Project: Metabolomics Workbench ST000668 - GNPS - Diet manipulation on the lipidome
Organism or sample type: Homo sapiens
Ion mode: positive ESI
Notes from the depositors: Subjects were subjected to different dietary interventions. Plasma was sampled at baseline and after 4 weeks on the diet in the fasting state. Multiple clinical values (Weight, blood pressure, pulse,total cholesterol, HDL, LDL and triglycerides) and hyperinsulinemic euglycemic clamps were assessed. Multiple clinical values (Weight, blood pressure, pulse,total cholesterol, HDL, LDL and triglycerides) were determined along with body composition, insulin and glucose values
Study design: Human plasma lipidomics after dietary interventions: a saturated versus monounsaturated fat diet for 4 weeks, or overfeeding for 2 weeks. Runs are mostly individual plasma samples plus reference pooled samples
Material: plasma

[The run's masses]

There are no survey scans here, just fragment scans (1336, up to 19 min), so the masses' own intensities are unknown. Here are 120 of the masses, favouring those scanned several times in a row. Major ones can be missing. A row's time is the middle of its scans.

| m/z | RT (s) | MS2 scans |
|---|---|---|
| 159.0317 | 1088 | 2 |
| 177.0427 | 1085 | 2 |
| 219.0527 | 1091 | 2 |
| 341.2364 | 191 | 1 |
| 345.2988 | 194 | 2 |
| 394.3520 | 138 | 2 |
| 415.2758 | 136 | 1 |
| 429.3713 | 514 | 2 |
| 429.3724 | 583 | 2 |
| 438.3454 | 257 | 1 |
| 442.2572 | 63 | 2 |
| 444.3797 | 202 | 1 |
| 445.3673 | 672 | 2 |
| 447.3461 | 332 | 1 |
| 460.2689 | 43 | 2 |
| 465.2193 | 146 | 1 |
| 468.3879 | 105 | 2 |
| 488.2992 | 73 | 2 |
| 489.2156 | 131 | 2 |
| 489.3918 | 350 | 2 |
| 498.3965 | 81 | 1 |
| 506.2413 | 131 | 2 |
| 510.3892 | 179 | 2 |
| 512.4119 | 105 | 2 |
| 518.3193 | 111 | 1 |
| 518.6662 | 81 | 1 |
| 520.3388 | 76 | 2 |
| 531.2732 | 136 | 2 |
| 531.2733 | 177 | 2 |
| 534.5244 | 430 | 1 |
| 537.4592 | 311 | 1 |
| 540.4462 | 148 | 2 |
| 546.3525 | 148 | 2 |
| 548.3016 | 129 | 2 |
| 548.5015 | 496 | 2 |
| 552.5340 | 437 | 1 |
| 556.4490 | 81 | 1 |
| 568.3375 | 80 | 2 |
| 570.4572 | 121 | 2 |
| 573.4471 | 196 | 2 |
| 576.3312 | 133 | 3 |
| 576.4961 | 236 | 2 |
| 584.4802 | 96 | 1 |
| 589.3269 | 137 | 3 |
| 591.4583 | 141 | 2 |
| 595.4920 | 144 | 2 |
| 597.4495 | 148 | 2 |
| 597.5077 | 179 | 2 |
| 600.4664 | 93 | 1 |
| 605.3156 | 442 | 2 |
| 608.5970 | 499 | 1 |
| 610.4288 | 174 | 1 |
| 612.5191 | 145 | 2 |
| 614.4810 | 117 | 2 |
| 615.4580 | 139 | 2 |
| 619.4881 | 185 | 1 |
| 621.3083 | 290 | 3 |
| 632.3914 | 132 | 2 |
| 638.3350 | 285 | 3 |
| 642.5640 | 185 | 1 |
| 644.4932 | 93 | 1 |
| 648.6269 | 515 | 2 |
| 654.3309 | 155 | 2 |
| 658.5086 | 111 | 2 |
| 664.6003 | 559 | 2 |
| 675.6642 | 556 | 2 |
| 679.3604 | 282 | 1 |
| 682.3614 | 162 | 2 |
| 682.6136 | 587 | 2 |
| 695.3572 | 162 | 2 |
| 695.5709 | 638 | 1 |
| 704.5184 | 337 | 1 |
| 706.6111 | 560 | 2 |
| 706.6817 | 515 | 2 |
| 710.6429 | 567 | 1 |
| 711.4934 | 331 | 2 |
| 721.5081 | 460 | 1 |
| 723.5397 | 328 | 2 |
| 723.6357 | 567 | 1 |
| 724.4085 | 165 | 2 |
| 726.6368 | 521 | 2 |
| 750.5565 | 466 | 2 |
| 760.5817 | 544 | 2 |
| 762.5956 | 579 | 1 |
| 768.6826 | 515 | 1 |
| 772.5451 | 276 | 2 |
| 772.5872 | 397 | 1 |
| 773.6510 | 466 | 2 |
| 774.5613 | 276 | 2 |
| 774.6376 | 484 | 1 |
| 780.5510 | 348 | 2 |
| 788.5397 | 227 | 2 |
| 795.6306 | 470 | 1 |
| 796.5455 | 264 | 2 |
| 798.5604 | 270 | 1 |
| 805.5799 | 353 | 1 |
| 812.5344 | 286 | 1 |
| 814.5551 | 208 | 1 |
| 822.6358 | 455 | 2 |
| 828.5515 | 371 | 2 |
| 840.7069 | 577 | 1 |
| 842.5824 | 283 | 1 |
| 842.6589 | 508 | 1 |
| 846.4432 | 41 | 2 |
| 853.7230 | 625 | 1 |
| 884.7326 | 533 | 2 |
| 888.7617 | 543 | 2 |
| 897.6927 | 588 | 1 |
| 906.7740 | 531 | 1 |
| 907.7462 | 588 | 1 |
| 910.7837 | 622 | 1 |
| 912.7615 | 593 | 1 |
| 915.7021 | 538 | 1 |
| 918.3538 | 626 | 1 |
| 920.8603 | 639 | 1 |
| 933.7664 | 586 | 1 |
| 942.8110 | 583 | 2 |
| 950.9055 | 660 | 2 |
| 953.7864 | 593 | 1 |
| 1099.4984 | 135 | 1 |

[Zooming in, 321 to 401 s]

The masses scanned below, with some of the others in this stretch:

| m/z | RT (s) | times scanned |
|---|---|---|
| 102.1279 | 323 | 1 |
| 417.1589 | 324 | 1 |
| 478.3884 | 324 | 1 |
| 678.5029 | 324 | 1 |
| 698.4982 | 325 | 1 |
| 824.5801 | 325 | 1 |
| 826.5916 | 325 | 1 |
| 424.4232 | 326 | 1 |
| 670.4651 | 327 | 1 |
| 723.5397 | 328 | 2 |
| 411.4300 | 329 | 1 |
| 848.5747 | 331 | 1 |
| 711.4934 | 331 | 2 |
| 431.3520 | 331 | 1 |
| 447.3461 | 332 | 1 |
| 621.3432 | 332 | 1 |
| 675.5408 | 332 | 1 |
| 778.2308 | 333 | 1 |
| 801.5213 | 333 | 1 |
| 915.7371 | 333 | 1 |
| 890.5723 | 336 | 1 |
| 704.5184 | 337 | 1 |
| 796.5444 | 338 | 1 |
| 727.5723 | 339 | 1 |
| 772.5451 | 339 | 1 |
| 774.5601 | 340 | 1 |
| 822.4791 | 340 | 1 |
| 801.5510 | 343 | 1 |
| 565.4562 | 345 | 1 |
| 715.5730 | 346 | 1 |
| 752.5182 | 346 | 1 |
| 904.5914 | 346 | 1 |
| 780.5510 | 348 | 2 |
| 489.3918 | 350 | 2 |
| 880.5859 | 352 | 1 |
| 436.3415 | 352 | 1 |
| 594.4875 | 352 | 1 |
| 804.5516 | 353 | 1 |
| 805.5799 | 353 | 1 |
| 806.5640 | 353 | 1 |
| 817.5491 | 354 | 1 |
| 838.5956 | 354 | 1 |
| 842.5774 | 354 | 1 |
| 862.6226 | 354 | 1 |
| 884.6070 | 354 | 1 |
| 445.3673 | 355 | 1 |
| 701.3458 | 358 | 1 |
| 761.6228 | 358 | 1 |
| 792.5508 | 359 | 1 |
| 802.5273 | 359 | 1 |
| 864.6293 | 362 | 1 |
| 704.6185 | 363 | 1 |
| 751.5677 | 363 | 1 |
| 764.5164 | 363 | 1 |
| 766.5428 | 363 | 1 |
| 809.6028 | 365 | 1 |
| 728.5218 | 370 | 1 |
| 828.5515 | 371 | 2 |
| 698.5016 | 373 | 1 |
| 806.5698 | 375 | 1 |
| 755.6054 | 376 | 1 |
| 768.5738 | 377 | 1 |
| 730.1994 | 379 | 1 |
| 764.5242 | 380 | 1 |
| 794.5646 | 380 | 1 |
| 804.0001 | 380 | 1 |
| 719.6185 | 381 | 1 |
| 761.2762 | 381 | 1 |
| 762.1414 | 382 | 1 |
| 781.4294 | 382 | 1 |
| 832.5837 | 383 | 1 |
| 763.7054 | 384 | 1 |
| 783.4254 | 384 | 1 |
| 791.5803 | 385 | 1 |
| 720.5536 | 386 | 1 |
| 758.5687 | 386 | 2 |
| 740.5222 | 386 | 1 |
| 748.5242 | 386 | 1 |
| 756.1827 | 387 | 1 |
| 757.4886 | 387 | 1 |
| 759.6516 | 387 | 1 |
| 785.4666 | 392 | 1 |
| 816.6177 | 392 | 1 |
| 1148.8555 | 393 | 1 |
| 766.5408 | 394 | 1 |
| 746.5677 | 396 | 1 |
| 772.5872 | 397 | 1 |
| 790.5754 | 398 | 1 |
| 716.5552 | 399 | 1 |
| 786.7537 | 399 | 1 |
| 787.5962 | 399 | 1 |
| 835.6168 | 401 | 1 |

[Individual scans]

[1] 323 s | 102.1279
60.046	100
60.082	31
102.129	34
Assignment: Ion formula probably C6H16N+. Much of the strong signal is not assigned to this ion.

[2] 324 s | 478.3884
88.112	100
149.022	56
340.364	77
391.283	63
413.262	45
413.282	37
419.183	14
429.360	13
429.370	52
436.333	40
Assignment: Ion formula probably C29H52NO4+. A better scan would help confirm this.

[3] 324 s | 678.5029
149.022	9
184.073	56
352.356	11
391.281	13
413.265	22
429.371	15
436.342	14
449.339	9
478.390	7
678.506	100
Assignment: Level 3: PC 28:0 | C36H72NO8P | [M+H]+.

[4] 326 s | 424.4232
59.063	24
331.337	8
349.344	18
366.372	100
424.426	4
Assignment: Formula candidates: C26H54N3O+ 0.13.

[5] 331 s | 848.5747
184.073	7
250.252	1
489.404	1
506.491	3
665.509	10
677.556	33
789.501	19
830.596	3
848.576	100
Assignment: Losses from the precursor: C3H9N to 789.501. Ion formula probably C46H84NNaO9P+.

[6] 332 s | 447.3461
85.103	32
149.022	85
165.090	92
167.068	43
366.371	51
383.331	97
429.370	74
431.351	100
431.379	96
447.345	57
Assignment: Losses from the precursor: CH2O2 + H2O to 383.331. Composition C28H47O4+; not identified further.

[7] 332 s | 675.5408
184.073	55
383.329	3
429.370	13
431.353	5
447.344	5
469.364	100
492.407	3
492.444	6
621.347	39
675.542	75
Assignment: SM 32:1;O2, C37H75N2O6P, [M+H]+; sphingomyelin by its class-specific fragments.

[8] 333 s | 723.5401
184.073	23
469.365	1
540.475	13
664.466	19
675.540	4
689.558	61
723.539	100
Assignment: Losses from the precursor: C3H9N to 664.466. Ion formula probably C39H77N2NaO6P+.

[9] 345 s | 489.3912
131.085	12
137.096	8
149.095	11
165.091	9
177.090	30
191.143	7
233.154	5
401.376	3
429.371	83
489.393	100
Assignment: Composition C31H53O4+; not identified further.

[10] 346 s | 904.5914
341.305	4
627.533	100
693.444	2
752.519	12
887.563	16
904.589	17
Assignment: Lipid: PI 38:4 (C47H83O13P, [M+NH4]+).

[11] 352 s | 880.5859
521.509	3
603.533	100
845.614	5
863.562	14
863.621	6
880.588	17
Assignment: Lipid: PI 36:2 (C45H83O13P, [M+NH4]+).

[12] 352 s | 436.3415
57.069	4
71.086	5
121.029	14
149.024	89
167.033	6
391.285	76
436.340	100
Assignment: Likely formula C26H42O4 ([M+NH4]+, ion C26H46NO4+). Class: Benzene and substituted derivatives.

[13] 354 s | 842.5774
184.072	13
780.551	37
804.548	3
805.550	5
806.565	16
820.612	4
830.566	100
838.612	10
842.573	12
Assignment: Ion formula probably C50H76N5O6+. Another ion of the same compound would help confirm this. Much of the strong signal is not assigned to this ion.

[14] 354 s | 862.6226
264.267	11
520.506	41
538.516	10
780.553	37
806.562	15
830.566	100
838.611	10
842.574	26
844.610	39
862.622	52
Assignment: Losses from the precursor: H2O to 844.610, C4H8 to 806.562. Composition C46H88NO13+; not identified further. Class: Sphingolipids.

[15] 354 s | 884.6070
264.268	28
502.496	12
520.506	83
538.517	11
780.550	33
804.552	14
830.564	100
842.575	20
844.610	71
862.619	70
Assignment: Ion formula probably C46H87NNaO13+.

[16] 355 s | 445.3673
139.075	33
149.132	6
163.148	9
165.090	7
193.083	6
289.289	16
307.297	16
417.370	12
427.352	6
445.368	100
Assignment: Composition C29H49O3+; not identified further.

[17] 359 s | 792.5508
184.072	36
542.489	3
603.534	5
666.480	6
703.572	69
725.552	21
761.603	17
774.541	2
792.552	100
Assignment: Ion formula probably C45H79NO8P+.

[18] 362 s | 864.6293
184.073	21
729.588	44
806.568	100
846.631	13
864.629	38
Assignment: Ion formula probably C46H88NO13+. The selected precursor is its M+2 isotope peak.

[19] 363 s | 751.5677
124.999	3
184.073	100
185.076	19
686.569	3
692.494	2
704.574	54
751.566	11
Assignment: Ion formula probably C41H81N2NaO6P+. A better scan would help confirm this.

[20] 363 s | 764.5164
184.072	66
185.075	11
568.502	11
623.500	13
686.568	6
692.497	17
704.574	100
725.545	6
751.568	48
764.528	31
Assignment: Losses from the precursor: C2H8NO4P to 623.500. Ion formula probably C41H76NNaO8P+. Another ion of the same compound would help confirm this. Much of the strong signal is not assigned to this ion.

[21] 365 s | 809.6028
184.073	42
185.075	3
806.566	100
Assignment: Ion formula probably C42H86N2O10P+. Much of the strong signal is not assigned to this ion.

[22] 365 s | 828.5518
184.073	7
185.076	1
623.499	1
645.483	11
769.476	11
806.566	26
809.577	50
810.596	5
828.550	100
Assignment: Losses from the precursor: C3H9N to 769.476. Ion formula probably C46H80NNaO8P+. A better scan would help confirm this.

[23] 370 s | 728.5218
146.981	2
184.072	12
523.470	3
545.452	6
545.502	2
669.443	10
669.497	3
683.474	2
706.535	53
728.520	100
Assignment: Ion formula probably C38H76NNaO8P+. Another ion of the same compound would help confirm this.

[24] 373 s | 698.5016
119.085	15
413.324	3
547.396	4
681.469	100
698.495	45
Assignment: Ion formula probably C42H68NO7+.
Chance of each structure for C42H64O7 [M+NH4]+:
14% CCCCCCCCCCCCCCCCCC(=O)OCC(O)C1OC(c2ccc(C)c(C)c2)OC2COC(c3ccc(C)c(C)c3)OC21
86% something else

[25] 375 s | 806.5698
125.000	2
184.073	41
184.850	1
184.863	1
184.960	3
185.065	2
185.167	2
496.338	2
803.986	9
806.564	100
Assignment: Lipid: PC 38:6 (C46H80NO8P, [M+H]+).

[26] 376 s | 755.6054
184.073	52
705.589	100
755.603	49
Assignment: Lipid SM 38:3;O2 (C43H83N2O6P, [M+H]+); chains and positions are not fixed.

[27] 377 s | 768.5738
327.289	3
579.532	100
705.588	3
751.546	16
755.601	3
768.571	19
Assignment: [M+NH4]+ of PG 34:0, C40H79O10P (rule-based lipid annotation).

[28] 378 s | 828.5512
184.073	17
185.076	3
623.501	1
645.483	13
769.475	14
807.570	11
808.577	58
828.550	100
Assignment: Comes out with scan 25, and the two masses fit one molecule, C46H80NO8P, as [M+H]+ there and [M+Na]+ here. That would make the ion C46H80NNaO8P+.

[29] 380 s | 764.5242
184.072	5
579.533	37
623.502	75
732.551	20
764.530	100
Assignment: Level 4: C43H75NO8P+.

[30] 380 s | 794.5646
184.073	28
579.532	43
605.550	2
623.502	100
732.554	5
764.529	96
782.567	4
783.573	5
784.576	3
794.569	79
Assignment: Ion formula probably C45H81NO8P+. A better scan would help confirm this.

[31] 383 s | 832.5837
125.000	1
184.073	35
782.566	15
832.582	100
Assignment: Probably PC 40:7, C48H82NO8P, as [M+H]+.

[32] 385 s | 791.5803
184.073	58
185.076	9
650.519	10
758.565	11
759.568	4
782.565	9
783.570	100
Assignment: Ion formula probably C46H81NO7P+. The selected precursor is its M+1 isotope peak.

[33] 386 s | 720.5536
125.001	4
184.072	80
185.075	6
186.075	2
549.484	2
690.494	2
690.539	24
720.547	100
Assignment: phosphatidylcholine; PC 31:0; C39H78NO8P; [M+H]+.

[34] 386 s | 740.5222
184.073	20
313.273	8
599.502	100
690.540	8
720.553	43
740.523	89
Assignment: Composition C41H75NO8P+; not identified further.

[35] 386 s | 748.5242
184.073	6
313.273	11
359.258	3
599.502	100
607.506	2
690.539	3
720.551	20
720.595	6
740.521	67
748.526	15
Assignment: Ion formula probably C43H75NO7P+. A better scan would help confirm this.

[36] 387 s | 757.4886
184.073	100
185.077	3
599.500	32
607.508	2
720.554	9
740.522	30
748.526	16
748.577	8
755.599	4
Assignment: Formula candidates: C44H69O10+ 0.09.

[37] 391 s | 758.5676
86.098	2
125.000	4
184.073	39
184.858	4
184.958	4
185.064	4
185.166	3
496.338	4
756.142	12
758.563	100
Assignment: Lipid: PC 34:2 (C42H80NO8P, [M+H]+).

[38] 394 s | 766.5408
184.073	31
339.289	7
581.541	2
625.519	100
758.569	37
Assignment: Composition C43H77NO8P+; not identified further.

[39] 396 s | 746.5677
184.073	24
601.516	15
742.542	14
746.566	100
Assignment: Likely formula C41H80NO8P ([M+H]+, ion C41H81NO8P+). Class: Glycerophospholipids.

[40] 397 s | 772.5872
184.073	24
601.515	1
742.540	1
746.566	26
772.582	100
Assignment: Likely formula C43H82NO8P ([M+H]+, ion C43H83NO8P+). Class: Glycerophospholipids.

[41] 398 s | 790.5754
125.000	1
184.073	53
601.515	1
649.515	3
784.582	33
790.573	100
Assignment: [M+H]+ of PC O-38:7, C46H80NO7P (rule-based lipid annotation). Only the total of carbons and double bonds is known.

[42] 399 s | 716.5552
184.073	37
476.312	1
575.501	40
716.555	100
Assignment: [M+H]+ of PC O-32:2, C40H78NO7P (rule-based lipid annotation).

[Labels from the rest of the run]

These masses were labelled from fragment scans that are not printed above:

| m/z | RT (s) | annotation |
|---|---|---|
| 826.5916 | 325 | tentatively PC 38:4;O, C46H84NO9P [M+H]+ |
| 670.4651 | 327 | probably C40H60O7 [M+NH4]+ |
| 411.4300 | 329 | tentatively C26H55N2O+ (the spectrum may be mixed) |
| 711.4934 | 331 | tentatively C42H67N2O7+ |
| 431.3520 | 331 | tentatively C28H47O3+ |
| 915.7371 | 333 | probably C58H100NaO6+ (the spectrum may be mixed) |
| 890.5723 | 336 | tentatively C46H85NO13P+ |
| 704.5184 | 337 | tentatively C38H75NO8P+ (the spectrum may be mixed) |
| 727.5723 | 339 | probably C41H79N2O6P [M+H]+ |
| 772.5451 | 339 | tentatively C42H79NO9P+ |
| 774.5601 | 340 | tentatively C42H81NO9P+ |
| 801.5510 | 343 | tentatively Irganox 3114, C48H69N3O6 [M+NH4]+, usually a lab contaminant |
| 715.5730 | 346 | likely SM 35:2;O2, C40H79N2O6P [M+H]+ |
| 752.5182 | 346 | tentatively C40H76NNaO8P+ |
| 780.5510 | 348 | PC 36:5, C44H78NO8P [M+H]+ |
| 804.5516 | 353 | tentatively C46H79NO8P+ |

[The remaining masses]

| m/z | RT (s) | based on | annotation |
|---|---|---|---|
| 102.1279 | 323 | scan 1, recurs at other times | tentatively C6H16N+ (the spectrum may be mixed) (perhaps background, or a peak's tail) |
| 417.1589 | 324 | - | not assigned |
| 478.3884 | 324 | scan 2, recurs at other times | tentatively C29H52NO4+ (perhaps background, or a peak's tail) |
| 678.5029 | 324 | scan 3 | PC 28:0, C36H72NO8P [M+H]+ |
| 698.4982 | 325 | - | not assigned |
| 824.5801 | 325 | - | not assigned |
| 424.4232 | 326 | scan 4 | not assigned |
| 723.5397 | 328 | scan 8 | tentatively C39H77N2NaO6P+ |
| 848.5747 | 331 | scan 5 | tentatively C46H84NNaO9P+ |
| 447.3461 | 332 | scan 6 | probably C28H47O4+ |
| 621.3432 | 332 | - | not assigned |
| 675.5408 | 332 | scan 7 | SM 32:1;O2, C37H75N2O6P [M+H]+ |
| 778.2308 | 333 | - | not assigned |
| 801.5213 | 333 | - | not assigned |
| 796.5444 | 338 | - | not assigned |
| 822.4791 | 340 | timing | probably [M+K]+ of the molecule that gives 801.5510 (tentatively Irganox 3114), usually a lab contaminant |
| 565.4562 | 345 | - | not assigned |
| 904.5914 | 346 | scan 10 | PI 38:4, C47H83O13P [M+NH4]+ |
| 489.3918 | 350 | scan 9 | C31H53O4+ |
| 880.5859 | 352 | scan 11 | PI 36:2, C45H83O13P [M+NH4]+ |
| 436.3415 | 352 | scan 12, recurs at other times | probably C26H42O4 [M+NH4]+ (perhaps background, or a peak's tail) |
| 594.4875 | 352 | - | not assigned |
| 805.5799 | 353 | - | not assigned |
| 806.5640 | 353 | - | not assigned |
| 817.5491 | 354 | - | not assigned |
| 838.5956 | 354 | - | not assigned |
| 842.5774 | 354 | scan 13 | tentatively C50H76N5O6+ (the spectrum may be mixed) |
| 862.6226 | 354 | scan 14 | C46H88NO13+ |
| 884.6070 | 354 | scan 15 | tentatively C46H87NNaO13+ |
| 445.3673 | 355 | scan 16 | C29H49O3+ |
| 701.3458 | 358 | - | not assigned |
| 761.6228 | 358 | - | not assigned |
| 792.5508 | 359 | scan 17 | tentatively C45H79NO8P+ |
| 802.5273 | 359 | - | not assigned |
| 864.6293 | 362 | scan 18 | perhaps an isotope peak of C46H88NO13+ |
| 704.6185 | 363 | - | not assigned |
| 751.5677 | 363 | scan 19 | tentatively C41H81N2NaO6P+ |
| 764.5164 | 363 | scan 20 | tentatively C41H76NNaO8P+ (the spectrum may be mixed) |
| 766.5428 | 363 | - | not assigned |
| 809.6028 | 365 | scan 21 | tentatively C42H86N2O10P+ (the spectrum may be mixed) |
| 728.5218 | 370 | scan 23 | tentatively C38H76NNaO8P+ |
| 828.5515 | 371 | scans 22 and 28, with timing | probably [M+Na]+ of the molecule that gives 806.5698 (PC 38:6) |
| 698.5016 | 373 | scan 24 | tentatively C42H68NO7+ |
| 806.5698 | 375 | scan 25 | PC 38:6, C46H80NO8P [M+H]+ |
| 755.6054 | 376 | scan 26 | SM 38:3;O2, C43H83N2O6P [M+H]+ |
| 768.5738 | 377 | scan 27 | PG 34:0 or its isomer BMP, C40H79O10P [M+NH4]+ |
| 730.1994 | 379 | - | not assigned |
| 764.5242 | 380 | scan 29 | C43H75NO8P+ |
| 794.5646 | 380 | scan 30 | tentatively C45H81NO8P+ |
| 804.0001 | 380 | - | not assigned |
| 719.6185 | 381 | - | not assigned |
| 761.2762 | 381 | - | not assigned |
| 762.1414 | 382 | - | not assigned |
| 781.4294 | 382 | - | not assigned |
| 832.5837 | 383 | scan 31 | likely PC 40:7, C48H82NO8P [M+H]+ |
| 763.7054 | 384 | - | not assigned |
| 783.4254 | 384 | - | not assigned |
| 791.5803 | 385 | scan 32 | perhaps an isotope peak of C46H81NO7P+ |
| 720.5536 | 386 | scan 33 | PC 31:0, C39H78NO8P [M+H]+ |
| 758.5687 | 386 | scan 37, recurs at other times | PC 34:2, C42H80NO8P [M+H]+ (perhaps background, or a peak's tail) |
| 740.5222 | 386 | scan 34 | C41H75NO8P+ |
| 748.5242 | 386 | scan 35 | tentatively C43H75NO7P+ |
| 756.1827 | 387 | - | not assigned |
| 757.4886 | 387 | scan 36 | not assigned |
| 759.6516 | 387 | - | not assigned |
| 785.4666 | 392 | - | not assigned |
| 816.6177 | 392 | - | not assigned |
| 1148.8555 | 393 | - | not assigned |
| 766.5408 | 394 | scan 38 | C43H77NO8P+ |
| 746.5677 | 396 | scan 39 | probably C41H80NO8P [M+H]+ |
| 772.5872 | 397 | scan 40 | probably C43H82NO8P [M+H]+ |
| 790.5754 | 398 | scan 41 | PC O-38:7, C46H80NO7P [M+H]+ |
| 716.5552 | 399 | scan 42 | PC O-32:2, C40H78NO7P [M+H]+ |
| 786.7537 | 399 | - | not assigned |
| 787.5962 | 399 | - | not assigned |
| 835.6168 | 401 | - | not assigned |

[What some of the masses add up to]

- At 343 s, 2 masses probably come from one molecule, tentatively Irganox 3114 (C48H69N3O6), usually a lab contaminant: 801.5510 [M+NH4]+ and 822.4791 [M+K]+.
- At 375 s, 2 masses probably come from one molecule, PC 38:6 (C46H80NO8P): 806.5698 [M+H]+ and 828.5515 [M+Na]+.